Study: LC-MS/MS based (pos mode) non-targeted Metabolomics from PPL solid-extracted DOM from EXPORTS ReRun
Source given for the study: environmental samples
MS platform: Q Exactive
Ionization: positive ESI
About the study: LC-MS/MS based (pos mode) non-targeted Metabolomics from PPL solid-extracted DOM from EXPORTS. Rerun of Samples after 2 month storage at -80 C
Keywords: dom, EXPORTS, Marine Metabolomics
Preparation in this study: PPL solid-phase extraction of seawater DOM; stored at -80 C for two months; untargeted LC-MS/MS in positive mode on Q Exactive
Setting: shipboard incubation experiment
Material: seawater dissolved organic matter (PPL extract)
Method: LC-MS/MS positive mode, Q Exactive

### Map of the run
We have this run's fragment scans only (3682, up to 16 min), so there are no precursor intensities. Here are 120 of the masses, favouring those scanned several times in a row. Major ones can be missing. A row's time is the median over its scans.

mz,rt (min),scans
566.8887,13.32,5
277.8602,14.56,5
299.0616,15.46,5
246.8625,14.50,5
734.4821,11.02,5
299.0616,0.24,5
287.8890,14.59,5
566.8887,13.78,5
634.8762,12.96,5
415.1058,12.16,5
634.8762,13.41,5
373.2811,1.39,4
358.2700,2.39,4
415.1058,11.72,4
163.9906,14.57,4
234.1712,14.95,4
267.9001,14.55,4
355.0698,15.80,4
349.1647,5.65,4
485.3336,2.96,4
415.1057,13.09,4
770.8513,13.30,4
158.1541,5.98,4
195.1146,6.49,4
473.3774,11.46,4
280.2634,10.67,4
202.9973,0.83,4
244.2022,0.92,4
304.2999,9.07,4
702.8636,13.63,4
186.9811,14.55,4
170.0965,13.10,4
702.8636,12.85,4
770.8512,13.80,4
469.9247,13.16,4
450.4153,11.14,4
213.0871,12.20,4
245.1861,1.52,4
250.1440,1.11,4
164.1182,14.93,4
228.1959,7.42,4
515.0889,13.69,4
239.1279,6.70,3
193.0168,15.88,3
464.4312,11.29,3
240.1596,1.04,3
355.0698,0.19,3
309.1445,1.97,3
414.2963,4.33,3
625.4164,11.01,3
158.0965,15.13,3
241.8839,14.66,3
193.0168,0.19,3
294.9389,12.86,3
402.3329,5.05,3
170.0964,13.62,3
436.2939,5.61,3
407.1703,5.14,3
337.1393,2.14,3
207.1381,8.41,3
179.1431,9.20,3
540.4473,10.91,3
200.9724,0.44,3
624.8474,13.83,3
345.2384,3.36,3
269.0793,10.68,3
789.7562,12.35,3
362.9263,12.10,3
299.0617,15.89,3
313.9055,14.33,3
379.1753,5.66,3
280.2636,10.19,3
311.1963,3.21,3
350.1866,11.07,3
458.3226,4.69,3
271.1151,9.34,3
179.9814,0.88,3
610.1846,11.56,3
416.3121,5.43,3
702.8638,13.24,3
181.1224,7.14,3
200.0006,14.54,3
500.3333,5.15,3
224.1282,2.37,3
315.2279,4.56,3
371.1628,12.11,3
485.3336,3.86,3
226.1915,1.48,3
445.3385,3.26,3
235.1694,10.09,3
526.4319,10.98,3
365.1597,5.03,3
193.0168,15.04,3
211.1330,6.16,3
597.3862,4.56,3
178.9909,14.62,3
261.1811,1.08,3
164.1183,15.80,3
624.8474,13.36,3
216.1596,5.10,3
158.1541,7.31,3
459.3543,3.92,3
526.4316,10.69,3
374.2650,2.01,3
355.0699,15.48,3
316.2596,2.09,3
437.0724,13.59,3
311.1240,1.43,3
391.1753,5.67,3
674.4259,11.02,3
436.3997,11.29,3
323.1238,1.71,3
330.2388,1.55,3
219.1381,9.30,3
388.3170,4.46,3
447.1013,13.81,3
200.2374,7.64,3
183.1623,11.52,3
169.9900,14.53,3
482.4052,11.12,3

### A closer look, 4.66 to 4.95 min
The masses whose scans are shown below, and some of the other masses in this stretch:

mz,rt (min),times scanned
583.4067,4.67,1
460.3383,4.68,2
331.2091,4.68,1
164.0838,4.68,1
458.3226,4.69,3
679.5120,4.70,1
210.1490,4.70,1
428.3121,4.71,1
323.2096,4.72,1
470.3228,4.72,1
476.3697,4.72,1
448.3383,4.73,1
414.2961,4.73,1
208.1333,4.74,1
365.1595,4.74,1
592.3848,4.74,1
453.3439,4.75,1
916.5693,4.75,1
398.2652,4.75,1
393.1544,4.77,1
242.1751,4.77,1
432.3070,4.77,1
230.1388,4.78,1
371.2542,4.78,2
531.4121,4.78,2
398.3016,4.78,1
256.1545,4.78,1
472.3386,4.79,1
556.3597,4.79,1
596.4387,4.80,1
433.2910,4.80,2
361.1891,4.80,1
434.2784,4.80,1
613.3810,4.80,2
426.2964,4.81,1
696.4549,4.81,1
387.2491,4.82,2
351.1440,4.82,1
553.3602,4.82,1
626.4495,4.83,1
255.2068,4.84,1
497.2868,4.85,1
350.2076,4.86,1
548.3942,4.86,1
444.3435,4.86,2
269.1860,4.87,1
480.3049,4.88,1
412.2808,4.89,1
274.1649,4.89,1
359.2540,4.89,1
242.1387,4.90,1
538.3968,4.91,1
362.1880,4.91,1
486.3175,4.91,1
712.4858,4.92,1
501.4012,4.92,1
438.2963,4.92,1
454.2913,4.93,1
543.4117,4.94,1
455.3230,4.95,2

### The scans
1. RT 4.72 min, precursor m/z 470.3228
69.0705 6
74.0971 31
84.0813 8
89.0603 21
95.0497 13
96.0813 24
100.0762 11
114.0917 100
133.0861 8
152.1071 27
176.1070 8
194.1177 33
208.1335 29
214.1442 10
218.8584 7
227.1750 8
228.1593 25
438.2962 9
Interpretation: Tentative composition C24H44N3O6+.
Peak formulas, by exact mass:
  69.0705: C5H9+
  74.0971: C4H12N+
  84.0813: C5H10N+
  95.0497: C6H7O+
  96.0813: C6H10N+
  100.0762: C5H10NO+
  114.0917: C6H12NO+
  152.1071: C9H14NO+
  176.1070: C11H14NO+
  194.1177: C11H16NO2+
  208.1335: C12H18NO2+
  214.1442: C11H20NO3+
  228.1593: C12H22NO3+

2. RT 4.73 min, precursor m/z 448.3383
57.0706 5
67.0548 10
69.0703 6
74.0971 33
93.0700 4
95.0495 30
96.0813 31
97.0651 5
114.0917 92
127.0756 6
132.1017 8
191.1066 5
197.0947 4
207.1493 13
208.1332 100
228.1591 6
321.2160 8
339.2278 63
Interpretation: Tentative composition C22H46N3O6+. This ion alone may not settle the call.
Peak formulas, by exact mass:
  57.0706: C4H9+
  67.0548: C5H7+
  69.0703: C5H9+
  74.0971: C4H12N+
  93.0700: C7H9+
  95.0495: C6H7O+
  96.0813: C6H10N+
  97.0651: C6H9O+
  114.0917: C6H12NO+
  127.0756: C7H11O2+
  132.1017: C6H14NO2+
  191.1066: C12H15O2+
  207.1493: C12H19N2O+
  208.1332: C12H18NO2+

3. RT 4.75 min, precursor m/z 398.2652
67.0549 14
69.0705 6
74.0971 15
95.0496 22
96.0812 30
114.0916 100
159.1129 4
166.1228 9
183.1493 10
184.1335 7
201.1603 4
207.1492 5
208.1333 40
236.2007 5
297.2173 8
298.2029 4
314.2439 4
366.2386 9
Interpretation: Likely formula C20H35N3O5 ([M+H]+, ion C20H36N3O5+).
Peak formulas, by exact mass:
  67.0549: C5H7+
  69.0705: C5H9+
  74.0971: C4H12N+
  95.0496: C6H7O+
  96.0812: C6H10N+
  114.0916: C6H12NO+
  159.1129: C7H15N2O2+
  166.1228: C10H16NO+
  183.1493: C10H19N2O+
  184.1335: C10H18NO2+
  201.1603: C10H21N2O2+
  207.1492: C12H19N2O+
  208.1333: C12H18NO2+
  236.2007: C15H26NO+
  297.2173: C16H29N2O3+
  314.2439: C16H32N3O3+ (C4H4O2 lost)

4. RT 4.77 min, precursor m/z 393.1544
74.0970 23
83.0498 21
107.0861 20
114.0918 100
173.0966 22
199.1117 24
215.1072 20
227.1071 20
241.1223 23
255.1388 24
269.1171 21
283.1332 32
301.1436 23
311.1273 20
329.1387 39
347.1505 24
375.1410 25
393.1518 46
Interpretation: Likely formula C20H24O8 ([M+H]+, ion C20H25O8+).
Peak formulas, by exact mass:
  83.0498: C5H7O+
  107.0861: C8H11+
  173.0966: C12H13O+
  199.1117: C14H15O+
  215.1072: C14H15O2+
  227.1071: C15H15O2+
  241.1223: C16H17O2+
  255.1388: C17H19O2+
  269.1171: C17H17O3+
  283.1332: C18H19O3+
  301.1436: C18H21O4+ (C2H4O4 lost)
  329.1387: C19H21O5+ (CH2O2 + H2O lost)
  347.1505: C19H23O6+ (CH2O2 lost)
  393.1518: C20H25O8+ precursor

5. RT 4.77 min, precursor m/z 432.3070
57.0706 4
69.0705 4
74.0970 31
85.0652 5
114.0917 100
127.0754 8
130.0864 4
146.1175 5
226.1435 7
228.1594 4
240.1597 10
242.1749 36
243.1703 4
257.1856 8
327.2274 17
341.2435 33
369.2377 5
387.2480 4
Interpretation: Tentative composition C21H42N3O6+. A better scan would help confirm this.
Peak formulas, by exact mass:
  57.0706: C4H9+
  69.0705: C5H9+
  74.0970: C4H12N+
  85.0652: C5H9O+
  114.0917: C6H12NO+
  127.0754: C7H11O2+
  130.0864: C6H12NO2+
  146.1175: C7H16NO2+
  240.1597: C13H22NO3+
  242.1749: C13H24NO3+
  243.1703: C12H23N2O3+

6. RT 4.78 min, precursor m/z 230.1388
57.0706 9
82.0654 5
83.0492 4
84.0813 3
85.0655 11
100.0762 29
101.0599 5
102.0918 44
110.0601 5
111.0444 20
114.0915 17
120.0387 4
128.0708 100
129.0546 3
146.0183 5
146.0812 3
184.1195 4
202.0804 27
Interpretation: Likely formula C11H19NO4 ([M+H]+, ion C11H20NO4+).
Peak formulas, by exact mass:
  57.0706: C4H9+
  82.0654: C5H8N+
  85.0655: C5H9O+
  100.0762: C5H10NO+
  101.0599: C5H9O2+
  102.0918: C5H12NO+
  110.0601: C6H8NO+
  111.0444: C6H7O2+
  114.0915: C6H12NO+
  128.0708: C6H10NO2+

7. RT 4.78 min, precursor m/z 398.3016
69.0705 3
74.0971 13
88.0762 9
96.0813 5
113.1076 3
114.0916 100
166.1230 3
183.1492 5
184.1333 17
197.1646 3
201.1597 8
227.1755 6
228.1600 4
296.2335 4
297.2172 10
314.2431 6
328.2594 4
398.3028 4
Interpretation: Likely formula C21H39N3O4 ([M+H]+, ion C21H40N3O4+).
Peak formulas, by exact mass:
  74.0971: C4H12N+
  88.0762: C4H10NO+
  96.0813: C6H10N+
  114.0916: C6H12NO+
  183.1492: C10H19N2O+
  184.1333: C10H18NO2+
  201.1597: C10H21N2O2+
  227.1755: C12H23N2O2+
  228.1600: C12H22NO3+
  398.3028: C21H40N3O4+ precursor

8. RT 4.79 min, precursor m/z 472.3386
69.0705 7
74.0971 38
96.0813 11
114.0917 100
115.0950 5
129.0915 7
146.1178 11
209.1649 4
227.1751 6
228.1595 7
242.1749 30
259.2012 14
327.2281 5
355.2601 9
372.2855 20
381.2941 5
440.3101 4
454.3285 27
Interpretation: Likely formula C24H45N3O6 ([M+H]+, ion C24H46N3O6+).
Peak formulas, by exact mass:
  69.0705: C5H9+
  74.0971: C4H12N+
  96.0813: C6H10N+
  114.0917: C6H12NO+
  129.0915: C7H13O2+
  146.1178: C7H16NO2+
  209.1649: C12H21N2O+
  227.1751: C12H23N2O2+
  228.1595: C12H22NO3+
  242.1749: C13H24NO3+
  327.2281: C17H31N2O4+
  355.2601: C19H35N2O4+
  454.3285: C24H44N3O5+ (H2O lost)

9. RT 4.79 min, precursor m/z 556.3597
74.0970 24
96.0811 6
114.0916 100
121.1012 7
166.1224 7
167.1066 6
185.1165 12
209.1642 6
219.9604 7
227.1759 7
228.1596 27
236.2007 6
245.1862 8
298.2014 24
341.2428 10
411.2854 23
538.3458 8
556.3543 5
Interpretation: Low-mass fragments fit 121.1012 C9H13+, 114.0916 C6H12NO+, 96.0811 C6H10N+, 74.0970 C4H12N+.

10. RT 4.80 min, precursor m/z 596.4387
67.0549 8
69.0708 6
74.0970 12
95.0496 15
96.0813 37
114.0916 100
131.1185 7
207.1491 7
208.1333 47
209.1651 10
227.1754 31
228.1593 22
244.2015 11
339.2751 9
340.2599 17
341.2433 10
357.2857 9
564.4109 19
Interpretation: Low-mass fragments fit 131.1185 C6H15N2O+, 114.0916 C6H12NO+, 96.0813 C6H10N+, 95.0496 C6H7O+, 74.0970 C4H12N+.

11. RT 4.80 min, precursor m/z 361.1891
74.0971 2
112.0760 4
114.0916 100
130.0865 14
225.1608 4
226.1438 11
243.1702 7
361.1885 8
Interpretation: Low-mass fragments fit 130.0865 C6H12NO2+, 114.0916 C6H12NO+.

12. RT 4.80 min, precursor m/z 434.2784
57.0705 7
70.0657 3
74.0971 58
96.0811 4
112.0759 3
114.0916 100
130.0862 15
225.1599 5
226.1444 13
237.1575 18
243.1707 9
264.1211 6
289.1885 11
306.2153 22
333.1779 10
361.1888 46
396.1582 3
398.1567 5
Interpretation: Low-mass fragments fit 114.0916 C6H12NO+, 74.0971 C4H12N+.

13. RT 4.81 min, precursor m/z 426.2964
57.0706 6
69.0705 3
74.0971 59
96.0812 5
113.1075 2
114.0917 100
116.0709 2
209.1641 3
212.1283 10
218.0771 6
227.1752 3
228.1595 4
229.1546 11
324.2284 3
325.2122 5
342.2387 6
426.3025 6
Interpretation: Tentative composition C22H40N3O5+.
Peak formulas, by exact mass:
  57.0706: C4H9+
  74.0971: C4H12N+
  96.0812: C6H10N+
  114.0917: C6H12NO+
  212.1283: C11H18NO3+
  218.0771: C7H12N3O5+
  228.1595: C12H22NO3+
  229.1546: C11H21N2O3+
  426.3025: C22H40N3O5+ precursor

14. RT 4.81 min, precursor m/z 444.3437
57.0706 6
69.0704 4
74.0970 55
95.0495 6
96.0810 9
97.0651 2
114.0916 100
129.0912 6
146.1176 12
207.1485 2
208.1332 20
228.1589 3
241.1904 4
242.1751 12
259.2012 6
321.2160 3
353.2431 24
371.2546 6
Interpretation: Low-mass fragments fit 146.1176 C7H16NO2+, 129.0912 C7H13O2+, 114.0916 C6H12NO+, 96.0810 C6H10N+, 95.0495 C6H7O+, 74.0970 C4H12N+. Candidate ion formulas, none certain: C23H46N3O5+, score 0.17.

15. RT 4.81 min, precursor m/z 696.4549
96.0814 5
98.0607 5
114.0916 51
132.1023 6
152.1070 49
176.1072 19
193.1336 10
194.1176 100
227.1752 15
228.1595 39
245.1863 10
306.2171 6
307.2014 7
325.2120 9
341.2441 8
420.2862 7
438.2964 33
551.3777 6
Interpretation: Low-mass fragments fit 152.1070 C9H14NO+, 132.1023 C6H14NO2+, 114.0916 C6H12NO+, 98.0607 C5H8NO+.

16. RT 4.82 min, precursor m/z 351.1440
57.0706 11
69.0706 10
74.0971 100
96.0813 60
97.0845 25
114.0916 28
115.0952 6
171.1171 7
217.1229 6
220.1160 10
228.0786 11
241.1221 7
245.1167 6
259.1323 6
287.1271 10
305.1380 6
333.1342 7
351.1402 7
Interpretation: Ion formula C18H23O7+; adduct and structure open. A better scan would help confirm this. Much of the strong signal is not assigned to this ion.

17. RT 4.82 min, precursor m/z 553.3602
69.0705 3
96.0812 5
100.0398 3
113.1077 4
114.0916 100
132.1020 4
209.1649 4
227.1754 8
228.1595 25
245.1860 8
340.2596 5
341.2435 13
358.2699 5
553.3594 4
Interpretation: Low-mass fragments fit 114.0916 C6H12NO+, 96.0812 C6H10N+.

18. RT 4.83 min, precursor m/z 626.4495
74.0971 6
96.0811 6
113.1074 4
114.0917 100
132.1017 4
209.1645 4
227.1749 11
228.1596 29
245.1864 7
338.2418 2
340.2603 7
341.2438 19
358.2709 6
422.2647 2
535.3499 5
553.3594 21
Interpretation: Low-mass fragments fit 114.0917 C6H12NO+, 96.0811 C6H10N+, 74.0971 C4H12N+.

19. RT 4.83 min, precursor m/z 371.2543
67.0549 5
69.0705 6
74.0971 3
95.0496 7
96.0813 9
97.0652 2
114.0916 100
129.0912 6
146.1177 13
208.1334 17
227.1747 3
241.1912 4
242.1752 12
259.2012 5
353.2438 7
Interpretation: Likely formula C19H34N2O5 ([M+H]+, ion C19H35N2O5+).
Peak formulas, by exact mass:
  67.0549: C5H7+
  69.0705: C5H9+
  95.0496: C6H7O+
  96.0813: C6H10N+
  114.0916: C6H12NO+
  129.0912: C7H13O2+
  146.1177: C7H16NO2+
  208.1334: C12H18NO2+
  242.1752: C13H24NO3+
  353.2438: C19H33N2O4+ (H2O lost)

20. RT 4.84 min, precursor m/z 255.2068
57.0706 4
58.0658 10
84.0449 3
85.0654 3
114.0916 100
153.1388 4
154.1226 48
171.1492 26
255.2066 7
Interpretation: Ion formula C14H27N2O2+; adduct and structure open.
Peak formulas, by exact mass:
  57.0706: C4H9+
  58.0658: C3H8N+
  114.0916: C6H12NO+
  154.1226: C9H16NO+
  171.1492: C9H19N2O+ (C5H8O lost)
  255.2066: C14H27N2O2+ precursor

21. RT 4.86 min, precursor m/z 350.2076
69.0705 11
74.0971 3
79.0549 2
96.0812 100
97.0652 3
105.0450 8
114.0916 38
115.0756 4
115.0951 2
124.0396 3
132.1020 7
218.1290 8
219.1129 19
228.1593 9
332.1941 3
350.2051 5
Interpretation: Likely formula C18H27N3O4 ([M+H]+, ion C18H28N3O4+). Class: Pyridines and derivatives.
Possible structures for C18H27N3O4 [M+H]+ (probability):
  0.21 O=C(O)CCCCCNC(=O)CCCCCNC(=O)c1ccccn1 (in silico)
  0.79 other
Peak formulas, by exact mass:
  69.0705: C5H9+
  96.0812: C6H10N+
  105.0450: C6H5N2+
  114.0916: C6H12NO+
  115.0756: C6H11O2+
  132.1020: C6H14NO2+
  218.1290: C12H16N3O+
  219.1129: C12H15N2O2+
  228.1593: C12H22NO3+
  350.2051: C18H28N3O4+ precursor

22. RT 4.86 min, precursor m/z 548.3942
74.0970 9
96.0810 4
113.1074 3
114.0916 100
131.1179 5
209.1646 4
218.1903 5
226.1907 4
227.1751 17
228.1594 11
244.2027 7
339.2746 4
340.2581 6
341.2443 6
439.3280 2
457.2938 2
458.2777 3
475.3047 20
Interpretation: Low-mass fragments fit 114.0916 C6H12NO+, 74.0970 C4H12N+.

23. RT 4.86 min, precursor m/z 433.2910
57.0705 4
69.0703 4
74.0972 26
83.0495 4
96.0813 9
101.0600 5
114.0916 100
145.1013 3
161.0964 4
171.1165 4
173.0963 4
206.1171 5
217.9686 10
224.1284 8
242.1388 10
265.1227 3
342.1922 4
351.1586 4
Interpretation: Tentative composition C21H41N2O7+.
Peak formulas, by exact mass:
  57.0705: C4H9+
  69.0703: C5H9+
  74.0972: C4H12N+
  96.0813: C6H10N+
  101.0600: C5H9O2+
  114.0916: C6H12NO+
  224.1284: C12H18NO3+
  242.1388: C12H20NO4+

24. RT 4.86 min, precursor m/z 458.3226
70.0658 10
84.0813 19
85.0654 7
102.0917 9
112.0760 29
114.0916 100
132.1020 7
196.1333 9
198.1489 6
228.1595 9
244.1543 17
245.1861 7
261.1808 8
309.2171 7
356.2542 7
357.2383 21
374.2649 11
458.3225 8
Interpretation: Likely formula C23H43N3O6 ([M+H]+, ion C23H44N3O6+).
Peak formulas, by exact mass:
  70.0658: C4H8N+
  84.0813: C5H10N+
  85.0654: C5H9O+
  102.0917: C5H12NO+
  112.0760: C6H10NO+
  114.0916: C6H12NO+
  132.1020: C6H14NO2+
  196.1333: C11H18NO2+
  198.1489: C11H20NO2+
  228.1595: C12H22NO3+
  244.1543: C12H22NO4+
  245.1861: C12H25N2O3+
  261.1808: C12H25N2O4+
  458.3225: C23H44N3O6+ precursor

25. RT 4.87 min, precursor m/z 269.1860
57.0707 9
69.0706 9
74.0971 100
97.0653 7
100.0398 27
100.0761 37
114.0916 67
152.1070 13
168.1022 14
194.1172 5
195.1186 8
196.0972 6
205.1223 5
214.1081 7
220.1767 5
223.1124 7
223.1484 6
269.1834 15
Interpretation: Tentative composition C14H25N2O3+.
Peak formulas, by exact mass:
  57.0707: C4H9+
  69.0706: C5H9+
  74.0971: C4H12N+
  97.0653: C6H9O+
  100.0398: C4H6NO2+
  100.0761: C5H10NO+
  114.0916: C6H12NO+
  152.1070: C9H14NO+
  168.1022: C9H14NO2+
  194.1172: C11H16NO2+ (C3H9NO lost)
  196.0972: C10H14NO3+ (C4H11N lost)
  205.1223: C13H17O2+

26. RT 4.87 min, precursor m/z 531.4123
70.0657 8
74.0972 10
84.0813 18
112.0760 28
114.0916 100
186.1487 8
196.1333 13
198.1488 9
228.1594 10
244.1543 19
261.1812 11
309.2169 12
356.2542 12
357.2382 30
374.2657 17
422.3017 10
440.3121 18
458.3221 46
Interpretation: Likely formula C27H51N3O6 ([M+NH4]+, ion C27H55N4O6+). A better scan would help confirm this.
Peak formulas, by exact mass:
  70.0657: C4H8N+
  74.0972: C4H12N+
  84.0813: C5H10N+
  112.0760: C6H10NO+
  114.0916: C6H12NO+
  186.1487: C10H20NO2+
  196.1333: C11H18NO2+
  198.1488: C11H20NO2+
  228.1594: C12H22NO3+
  244.1543: C12H22NO4+
  261.1812: C12H25N2O4+
  374.2657: C18H36N3O5+

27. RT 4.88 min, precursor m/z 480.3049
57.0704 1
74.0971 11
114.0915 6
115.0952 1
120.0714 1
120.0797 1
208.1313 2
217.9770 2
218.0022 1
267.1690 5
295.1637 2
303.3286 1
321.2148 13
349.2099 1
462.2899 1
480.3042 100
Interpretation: Tentative composition C23H43N3NaO6+.
Peak formulas, by exact mass:
  57.0704: C4H9+
  74.0971: C4H12N+
  114.0915: C6H12NO+
  120.0797: C6H11NNa+
  208.1313: C10H19NNaO2+
  267.1690: C12H24N2NaO3+
  295.1637: C13H24N2NaO4+
  349.2099: C17H30N2NaO4+
  480.3042: C23H43N3NaO6+ precursor

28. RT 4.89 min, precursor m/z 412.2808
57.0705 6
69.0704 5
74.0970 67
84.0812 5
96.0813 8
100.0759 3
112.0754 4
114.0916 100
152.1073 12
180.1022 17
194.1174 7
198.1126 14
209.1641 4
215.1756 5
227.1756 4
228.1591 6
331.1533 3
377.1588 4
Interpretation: Ion formula C21H38N3O5+; adduct and structure open. This ion alone may not settle the call.
Peak formulas, by exact mass:
  57.0705: C4H9+
  69.0704: C5H9+
  74.0970: C4H12N+
  84.0812: C5H10N+
  96.0813: C6H10N+
  114.0916: C6H12NO+
  152.1073: C9H14NO+
  180.1022: C10H14NO2+
  194.1174: C11H16NO2+
  198.1126: C10H16NO3+
  215.1756: C11H23N2O2+

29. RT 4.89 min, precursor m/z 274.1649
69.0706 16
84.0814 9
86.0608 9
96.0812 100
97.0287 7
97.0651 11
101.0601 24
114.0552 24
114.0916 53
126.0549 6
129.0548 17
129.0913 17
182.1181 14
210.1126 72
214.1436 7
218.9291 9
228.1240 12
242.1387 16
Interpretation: Likely formula C13H23NO5 ([M+H]+, ion C13H24NO5+).
Possible structures for C13H23NO5 [M+H]+ (probability):
  0.11 COC(=O)CCCCCNC(=O)CCCC(=O)OC (in silico)
  0.04 6-[(6-methoxy-6-oxohexyl)amino]-6-oxohexanoic acid, COC(=O)CCCCCNC(=O)CCCCC(=O)O
  0.85 other
Peak formulas, by exact mass:
  69.0706: C5H9+
  84.0814: C5H10N+
  86.0608: C4H8NO+
  96.0812: C6H10N+
  97.0287: C5H5O2+
  97.0651: C6H9O+
  101.0601: C5H9O2+
  114.0552: C5H8NO2+
  114.0916: C6H12NO+
  126.0549: C6H8NO2+
  129.0548: C6H9O3+
  129.0913: C7H13O2+
  182.1181: C10H16NO2+ (C3H8O3 lost)
  210.1126: C11H16NO3+
  214.1436: C11H20NO3+ (C2H4O2 lost)
  228.1240: C11H18NO4+ (C2H6O lost)
  242.1387: C12H20NO4+ (CH4O lost)

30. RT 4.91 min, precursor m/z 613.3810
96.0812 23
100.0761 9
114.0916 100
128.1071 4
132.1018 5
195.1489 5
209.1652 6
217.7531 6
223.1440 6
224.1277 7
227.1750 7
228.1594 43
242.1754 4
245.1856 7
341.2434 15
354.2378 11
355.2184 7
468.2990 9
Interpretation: Low-mass fragments fit 114.0916 C6H12NO+, 100.0761 C5H10NO+, 96.0812 C6H10N+.

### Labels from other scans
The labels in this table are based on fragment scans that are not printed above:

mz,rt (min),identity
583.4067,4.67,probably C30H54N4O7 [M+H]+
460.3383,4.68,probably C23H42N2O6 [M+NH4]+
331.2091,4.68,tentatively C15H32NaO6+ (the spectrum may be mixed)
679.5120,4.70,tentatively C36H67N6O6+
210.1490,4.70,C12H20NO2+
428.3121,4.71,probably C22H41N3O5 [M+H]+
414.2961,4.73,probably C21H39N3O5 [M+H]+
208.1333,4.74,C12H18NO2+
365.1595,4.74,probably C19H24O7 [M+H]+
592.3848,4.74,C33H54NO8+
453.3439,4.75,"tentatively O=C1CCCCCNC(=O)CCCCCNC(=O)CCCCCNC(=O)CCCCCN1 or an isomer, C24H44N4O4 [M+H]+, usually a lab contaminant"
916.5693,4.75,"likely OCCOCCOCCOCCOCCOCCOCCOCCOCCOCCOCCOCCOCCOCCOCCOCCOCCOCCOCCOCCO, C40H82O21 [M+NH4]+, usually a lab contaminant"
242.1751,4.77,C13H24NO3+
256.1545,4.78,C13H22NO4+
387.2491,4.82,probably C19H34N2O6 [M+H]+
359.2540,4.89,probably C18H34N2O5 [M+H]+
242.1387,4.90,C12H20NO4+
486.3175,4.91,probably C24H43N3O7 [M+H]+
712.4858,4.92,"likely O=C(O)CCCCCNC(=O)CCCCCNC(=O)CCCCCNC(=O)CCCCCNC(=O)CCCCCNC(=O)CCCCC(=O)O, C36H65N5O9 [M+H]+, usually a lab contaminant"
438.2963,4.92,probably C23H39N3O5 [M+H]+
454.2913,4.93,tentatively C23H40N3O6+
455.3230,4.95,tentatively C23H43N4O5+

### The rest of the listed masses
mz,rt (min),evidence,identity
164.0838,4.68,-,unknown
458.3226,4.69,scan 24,probably C23H43N3O6 [M+H]+
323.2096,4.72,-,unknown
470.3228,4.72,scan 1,tentatively C24H44N3O6+
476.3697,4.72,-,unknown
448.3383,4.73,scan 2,tentatively C22H46N3O6+
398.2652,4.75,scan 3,probably C20H35N3O5 [M+H]+
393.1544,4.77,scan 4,probably C20H24O8 [M+H]+
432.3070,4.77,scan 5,tentatively C21H42N3O6+
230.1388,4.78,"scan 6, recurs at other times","probably C11H19NO4 [M+H]+ (perhaps background, or a peak's tail)"
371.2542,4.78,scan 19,probably C19H34N2O5 [M+H]+
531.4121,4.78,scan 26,probably C27H51N3O6 [M+NH4]+
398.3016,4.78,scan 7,probably C21H39N3O4 [M+H]+
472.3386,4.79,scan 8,probably C24H45N3O6 [M+H]+
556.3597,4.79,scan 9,unknown
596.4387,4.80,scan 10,unknown
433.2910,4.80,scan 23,tentatively C21H41N2O7+
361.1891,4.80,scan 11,unknown
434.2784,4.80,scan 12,unknown
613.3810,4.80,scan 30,unknown
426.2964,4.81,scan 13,tentatively C22H40N3O5+
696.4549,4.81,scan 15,unknown
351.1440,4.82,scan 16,probably C18H23O7+ (the spectrum may be mixed)
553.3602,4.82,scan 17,unknown
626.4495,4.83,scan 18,unknown
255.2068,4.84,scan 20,C14H27N2O2+
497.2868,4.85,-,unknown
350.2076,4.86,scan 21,probably C18H27N3O4 [M+H]+
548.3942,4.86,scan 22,unknown
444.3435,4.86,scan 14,unknown
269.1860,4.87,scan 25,tentatively C14H25N2O3+
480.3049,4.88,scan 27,tentatively C23H43N3NaO6+
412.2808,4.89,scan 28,probably C21H38N3O5+
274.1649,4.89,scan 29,probably C13H23NO5 [M+H]+
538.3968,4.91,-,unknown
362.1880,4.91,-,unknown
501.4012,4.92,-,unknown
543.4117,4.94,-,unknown